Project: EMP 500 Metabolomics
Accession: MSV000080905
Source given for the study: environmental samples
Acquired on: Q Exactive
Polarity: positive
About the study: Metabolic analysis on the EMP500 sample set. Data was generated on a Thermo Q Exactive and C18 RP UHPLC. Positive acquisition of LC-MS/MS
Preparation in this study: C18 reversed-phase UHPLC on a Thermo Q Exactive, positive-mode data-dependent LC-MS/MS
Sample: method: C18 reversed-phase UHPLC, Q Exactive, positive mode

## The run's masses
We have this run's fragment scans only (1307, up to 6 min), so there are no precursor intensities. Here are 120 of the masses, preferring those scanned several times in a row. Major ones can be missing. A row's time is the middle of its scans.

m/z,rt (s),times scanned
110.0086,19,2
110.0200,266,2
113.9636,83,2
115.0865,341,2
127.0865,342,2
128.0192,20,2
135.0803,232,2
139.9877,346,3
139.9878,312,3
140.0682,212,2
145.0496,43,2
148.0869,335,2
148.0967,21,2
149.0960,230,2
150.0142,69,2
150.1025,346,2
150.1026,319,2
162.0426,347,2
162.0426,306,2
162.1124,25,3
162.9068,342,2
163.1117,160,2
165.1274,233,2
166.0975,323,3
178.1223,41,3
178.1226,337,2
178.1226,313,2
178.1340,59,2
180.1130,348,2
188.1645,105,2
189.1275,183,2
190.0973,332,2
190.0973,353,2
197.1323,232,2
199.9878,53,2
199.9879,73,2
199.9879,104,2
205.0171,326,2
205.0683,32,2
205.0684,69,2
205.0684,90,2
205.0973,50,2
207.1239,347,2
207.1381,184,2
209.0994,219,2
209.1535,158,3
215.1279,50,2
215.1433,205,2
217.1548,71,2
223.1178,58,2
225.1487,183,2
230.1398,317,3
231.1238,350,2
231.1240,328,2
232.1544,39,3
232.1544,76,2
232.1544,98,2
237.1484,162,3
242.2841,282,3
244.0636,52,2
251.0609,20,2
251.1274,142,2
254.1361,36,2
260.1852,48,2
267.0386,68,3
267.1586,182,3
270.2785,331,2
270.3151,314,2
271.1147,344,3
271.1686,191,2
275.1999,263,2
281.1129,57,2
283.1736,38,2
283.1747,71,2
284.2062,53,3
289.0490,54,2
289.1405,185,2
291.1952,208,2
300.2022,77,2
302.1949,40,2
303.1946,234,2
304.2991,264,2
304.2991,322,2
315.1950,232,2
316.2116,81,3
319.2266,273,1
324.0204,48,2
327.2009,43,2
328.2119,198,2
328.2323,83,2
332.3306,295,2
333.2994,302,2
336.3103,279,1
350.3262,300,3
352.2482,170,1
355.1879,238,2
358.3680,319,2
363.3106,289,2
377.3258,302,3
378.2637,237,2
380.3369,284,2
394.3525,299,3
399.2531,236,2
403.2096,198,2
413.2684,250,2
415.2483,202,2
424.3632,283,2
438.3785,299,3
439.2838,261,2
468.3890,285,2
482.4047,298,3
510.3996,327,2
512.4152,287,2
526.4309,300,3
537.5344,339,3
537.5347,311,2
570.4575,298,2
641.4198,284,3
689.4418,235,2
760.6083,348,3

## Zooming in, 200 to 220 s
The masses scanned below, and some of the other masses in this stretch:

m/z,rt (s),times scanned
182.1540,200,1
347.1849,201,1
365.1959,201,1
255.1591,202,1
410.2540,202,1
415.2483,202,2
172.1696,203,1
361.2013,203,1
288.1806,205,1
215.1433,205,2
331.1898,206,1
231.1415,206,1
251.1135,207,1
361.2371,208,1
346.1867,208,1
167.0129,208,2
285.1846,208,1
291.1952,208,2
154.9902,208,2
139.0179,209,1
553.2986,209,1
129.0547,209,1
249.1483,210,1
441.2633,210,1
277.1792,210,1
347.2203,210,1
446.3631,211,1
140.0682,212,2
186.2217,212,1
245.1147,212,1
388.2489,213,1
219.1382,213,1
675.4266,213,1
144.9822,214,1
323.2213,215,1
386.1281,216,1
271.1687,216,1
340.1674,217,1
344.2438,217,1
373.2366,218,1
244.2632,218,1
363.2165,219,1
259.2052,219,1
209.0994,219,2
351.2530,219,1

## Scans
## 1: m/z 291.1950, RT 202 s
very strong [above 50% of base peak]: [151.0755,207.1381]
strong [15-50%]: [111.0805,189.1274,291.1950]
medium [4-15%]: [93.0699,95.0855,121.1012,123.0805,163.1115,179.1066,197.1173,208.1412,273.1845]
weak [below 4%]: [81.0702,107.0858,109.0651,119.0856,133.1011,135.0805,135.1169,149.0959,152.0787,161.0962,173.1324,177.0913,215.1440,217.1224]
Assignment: Assigned ions: 207.1381 C13H19O2+, 151.0755 C9H11O2+, 111.0805 C7H11O+. The ion is C18H27O3+. Confidence 0.99.

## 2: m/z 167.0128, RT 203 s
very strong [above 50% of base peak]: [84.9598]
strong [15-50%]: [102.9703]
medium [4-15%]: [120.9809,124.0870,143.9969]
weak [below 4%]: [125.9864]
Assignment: Likely inorganic or metal-containing ion. Confidence 0.80.

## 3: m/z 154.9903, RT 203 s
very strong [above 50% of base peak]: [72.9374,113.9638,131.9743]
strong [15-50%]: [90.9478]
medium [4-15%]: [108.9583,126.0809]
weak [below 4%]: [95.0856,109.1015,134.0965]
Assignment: Likely inorganic or metal-containing ion. Confidence 0.80.

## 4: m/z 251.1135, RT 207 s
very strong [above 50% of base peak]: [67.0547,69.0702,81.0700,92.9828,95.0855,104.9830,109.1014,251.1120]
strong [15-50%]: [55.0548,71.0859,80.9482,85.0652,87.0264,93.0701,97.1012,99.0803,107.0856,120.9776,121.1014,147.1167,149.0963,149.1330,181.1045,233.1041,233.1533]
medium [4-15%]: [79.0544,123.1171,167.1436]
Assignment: Neutral losses: H2O to 233.1041. By mass alone: 95.0855 C7H11+, 81.0700 C6H9+, 71.0859 C5H11+, 69.0702 C5H9+, 67.0547 C5H7+. Ranked ion formulas (unconfirmed): C11H23O2S2+ 0.62. If right, neutral C11H22O2S2, [M+H]+.

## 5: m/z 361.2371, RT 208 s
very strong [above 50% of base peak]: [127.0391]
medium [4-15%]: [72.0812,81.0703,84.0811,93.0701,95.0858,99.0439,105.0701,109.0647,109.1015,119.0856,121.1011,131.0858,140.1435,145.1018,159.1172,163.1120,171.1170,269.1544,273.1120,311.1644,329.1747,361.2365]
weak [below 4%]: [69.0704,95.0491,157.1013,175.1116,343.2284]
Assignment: Fragments: 127.0391 C6H7O3+, 109.1015 C8H13+, 99.0439 C5H7O2+, 81.0703 C6H9+. Likely formula C22H32O4 ([M+H]+, ion C22H33O4+). Confidence 0.85.

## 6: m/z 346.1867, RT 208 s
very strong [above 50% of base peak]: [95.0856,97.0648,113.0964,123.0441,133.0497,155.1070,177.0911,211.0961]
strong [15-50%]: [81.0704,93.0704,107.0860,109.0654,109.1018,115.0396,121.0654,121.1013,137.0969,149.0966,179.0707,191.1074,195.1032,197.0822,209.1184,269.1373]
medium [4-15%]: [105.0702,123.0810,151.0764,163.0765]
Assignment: By mass alone: 155.1070 C9H15O2+, 123.0441 C7H7O2+, 113.0964 C7H13O+, 97.0648 C6H9O+, 95.0856 C7H11+.

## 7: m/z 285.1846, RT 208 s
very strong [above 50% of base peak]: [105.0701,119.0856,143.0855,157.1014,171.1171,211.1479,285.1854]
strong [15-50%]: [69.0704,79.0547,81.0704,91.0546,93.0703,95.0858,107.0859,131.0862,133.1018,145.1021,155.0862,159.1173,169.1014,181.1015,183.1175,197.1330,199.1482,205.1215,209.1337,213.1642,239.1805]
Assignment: Assigned product ions: 157.1014 C12H13+, 119.0856 C9H11+. The ion is C19H25O2+. Confidence 0.99.

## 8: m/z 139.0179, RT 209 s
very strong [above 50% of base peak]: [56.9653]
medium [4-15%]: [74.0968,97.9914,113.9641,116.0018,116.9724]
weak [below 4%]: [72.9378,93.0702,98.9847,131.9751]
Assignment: Likely inorganic or metal-containing ion. Confidence 0.80.

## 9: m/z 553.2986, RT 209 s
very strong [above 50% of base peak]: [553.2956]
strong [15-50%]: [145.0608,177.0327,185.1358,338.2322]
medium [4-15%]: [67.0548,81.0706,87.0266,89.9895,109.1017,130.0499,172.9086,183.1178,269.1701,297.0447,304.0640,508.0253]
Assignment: By mass alone: 145.0608 C5H9N2O3+, 130.0499 C5H8NO3+, 109.1017 C8H13+, 81.0706 C6H9+, 67.0548 C5H7+.

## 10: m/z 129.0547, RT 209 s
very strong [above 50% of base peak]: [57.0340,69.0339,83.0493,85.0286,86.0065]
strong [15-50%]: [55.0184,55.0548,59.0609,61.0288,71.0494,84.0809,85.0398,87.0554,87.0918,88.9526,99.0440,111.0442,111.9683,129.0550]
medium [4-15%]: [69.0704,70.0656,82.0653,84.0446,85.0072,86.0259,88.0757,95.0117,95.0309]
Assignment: Neutral losses: H2O to 111.0442, CH2O2 to 83.0493, C2H4O2 to 69.0339, C2H2O3 to 55.0548. By mass alone: 85.0398 C3H5N2O+, 85.0286 C4H5O2+, 83.0493 C5H7O+, 69.0339 C4H5O+, 57.0340 C3H5O+.

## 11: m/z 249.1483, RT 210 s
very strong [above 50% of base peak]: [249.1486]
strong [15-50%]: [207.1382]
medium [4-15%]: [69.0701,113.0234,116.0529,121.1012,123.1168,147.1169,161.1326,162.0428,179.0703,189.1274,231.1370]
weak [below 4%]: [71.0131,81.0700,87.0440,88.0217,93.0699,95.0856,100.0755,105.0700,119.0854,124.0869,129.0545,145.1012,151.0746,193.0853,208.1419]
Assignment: The ion is C15H21O3+. Confidence 1.00.

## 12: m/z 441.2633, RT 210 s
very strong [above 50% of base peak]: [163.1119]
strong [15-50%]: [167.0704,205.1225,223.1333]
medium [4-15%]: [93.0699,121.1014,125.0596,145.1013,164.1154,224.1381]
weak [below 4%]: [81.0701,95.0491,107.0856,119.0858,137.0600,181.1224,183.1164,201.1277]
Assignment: Ranked ion formulas (unconfirmed): C27H37O5+ 0.88. Under C27H37O5+: fragments: 223.1333 C13H19O3+, 205.1225 C13H17O2+, 167.0704 C9H11O3+, 163.1119 C11H15O+.

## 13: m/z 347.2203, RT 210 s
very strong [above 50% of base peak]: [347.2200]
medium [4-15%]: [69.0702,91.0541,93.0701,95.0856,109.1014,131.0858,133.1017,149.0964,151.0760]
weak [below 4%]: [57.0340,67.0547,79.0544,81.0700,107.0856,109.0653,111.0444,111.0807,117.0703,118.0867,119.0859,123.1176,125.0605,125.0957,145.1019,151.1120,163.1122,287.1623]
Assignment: Tentative composition C21H31O4+. This scan alone may not settle the call. Confidence 0.86.

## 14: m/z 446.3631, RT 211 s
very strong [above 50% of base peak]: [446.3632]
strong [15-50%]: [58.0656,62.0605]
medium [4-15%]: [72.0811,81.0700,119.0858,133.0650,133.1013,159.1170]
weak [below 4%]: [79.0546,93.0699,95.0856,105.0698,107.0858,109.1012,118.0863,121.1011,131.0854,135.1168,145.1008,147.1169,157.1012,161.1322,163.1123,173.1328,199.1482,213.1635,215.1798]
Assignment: Fragments: 133.0650 C9H9O+, 72.0811 C4H10N+, 62.0605 C2H8NO+, 58.0656 C3H8N+. Formula C28H47NO3 ([M+H]+), rings plus double bonds: 6. No structure assigned.

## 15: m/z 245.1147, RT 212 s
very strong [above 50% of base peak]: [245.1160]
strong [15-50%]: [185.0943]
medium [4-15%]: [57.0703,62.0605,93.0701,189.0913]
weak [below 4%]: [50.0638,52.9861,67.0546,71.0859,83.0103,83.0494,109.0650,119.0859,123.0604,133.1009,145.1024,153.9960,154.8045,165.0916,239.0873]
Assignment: Neutral losses: C2H4O2 to 185.0943. Peaks explained: 185.0943 C11H14NaO+, 57.0703 C4H9+. Tentative composition C13H18NaO3+. Confidence 0.85.
Candidates for C13H18O3 [M+Na]+, with the chance of each:
- CC(=O)OC1CCCC2=CC(=O)CCC21C, p=0.07
- (6-acetyl-3-methyl-1-bicyclo[2.2.2]oct-2-enyl) acetate, CC(=O)OC12C=C(C)C(CC1)CC2C(C)=O, p=0.05
- not listed, p=0.88

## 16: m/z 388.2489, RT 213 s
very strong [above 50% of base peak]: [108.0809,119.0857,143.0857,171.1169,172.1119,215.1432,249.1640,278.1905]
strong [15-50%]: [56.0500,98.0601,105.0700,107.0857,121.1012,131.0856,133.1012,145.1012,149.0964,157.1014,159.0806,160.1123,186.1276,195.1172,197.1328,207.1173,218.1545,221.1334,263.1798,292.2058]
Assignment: Fragments: 278.1905 C20H24N+, 172.1119 C12H14N+, 143.0857 C11H11+. Likely formula C23H33NO4 ([M+H]+, ion C23H34NO4+). Confidence 0.85.

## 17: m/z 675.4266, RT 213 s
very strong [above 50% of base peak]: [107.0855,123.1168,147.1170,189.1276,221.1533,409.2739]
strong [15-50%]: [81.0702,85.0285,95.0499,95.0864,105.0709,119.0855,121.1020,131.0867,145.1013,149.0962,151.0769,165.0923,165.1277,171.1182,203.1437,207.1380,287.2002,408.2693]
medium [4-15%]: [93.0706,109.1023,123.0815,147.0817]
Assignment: By mass alone: 147.1170 C11H15+, 145.1013 C11H13+, 123.1168 C9H15+, 107.0855 C8H11+, 85.0285 C4H5O2+.

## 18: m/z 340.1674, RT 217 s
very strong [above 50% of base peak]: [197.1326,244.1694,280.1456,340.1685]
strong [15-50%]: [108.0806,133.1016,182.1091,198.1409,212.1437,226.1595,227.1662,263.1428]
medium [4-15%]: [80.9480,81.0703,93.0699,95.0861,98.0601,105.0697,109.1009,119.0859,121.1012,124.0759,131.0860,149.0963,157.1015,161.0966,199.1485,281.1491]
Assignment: Neutral losses: C2H4O2 to 280.1456, C2H8NO4P to 199.1485. By mass alone: 149.0963 C10H13O+, 133.1016 C10H13+, 119.0859 C9H11+, 108.0806 C7H10N+, 105.0697 C8H9+.

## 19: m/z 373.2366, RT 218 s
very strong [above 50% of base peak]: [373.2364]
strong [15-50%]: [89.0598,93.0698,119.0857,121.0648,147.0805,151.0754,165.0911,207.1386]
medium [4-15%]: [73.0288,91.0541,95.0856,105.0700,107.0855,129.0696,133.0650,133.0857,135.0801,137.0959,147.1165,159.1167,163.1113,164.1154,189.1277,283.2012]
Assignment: Tentative composition C23H33O4+. Confidence 0.85.
Candidates for C23H32O4 [M+H]+, with the chance of each:
- CC1CC2C3CCC4=CC(=O)C=CC4(C)C3CCC2(C)C1OC(=O)CCO, p=0.24
- CCC(=O)OC1C(C)CC2C3CCC4=CC(=O)C=CC4(C)C3CCC21CO, p=0.16
- COCC(=O)C1C(C)CC2C3CCC4=CC(=O)C=CC4(C)C3C(O)CC21C, p=0.08
- CC(O)C(=O)OC1C(C)CC2C3CCC4=CC(=O)C=CC4(C)C3CCC21C, p=0.06
- CC1CC2C3CC=C4CC(=O)C=CC4(C)C3CCC2(C)C1OC(=O)CCO, p=0.04
- not listed, p=0.42

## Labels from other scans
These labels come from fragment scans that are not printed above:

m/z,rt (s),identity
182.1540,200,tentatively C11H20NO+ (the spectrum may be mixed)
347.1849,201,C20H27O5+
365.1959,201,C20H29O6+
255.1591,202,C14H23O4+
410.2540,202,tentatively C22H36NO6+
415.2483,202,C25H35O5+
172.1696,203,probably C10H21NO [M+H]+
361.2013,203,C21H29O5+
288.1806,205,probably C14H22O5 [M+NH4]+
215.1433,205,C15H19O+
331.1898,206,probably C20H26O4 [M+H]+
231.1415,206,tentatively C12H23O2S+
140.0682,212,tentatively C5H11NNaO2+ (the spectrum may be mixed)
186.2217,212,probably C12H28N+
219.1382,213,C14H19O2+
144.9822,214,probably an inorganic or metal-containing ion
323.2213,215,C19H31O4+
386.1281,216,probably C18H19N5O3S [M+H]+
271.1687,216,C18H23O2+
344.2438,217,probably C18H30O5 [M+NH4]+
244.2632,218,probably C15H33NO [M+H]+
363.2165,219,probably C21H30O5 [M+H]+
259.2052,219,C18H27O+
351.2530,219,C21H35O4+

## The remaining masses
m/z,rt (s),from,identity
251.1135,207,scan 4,no label
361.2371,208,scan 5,probably C22H32O4 [M+H]+
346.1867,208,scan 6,no label
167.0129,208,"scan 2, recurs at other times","probably an inorganic or metal-containing ion (perhaps background, or a peak's tail)"
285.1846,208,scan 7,C19H25O2+
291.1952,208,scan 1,C18H27O3+
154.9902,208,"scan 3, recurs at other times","probably an inorganic or metal-containing ion (perhaps background, or a peak's tail)"
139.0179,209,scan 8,probably an inorganic or metal-containing ion
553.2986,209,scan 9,no label
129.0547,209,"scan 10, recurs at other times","no label (perhaps background, or a peak's tail)"
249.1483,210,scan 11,C15H21O3+
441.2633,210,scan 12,no label
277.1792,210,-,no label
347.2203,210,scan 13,tentatively C21H31O4+
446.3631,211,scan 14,probably C28H47NO3 [M+H]+
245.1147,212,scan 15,tentatively C13H18NaO3+
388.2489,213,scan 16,probably C23H33NO4 [M+H]+
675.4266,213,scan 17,no label
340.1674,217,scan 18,no label
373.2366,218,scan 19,tentatively C23H33O4+
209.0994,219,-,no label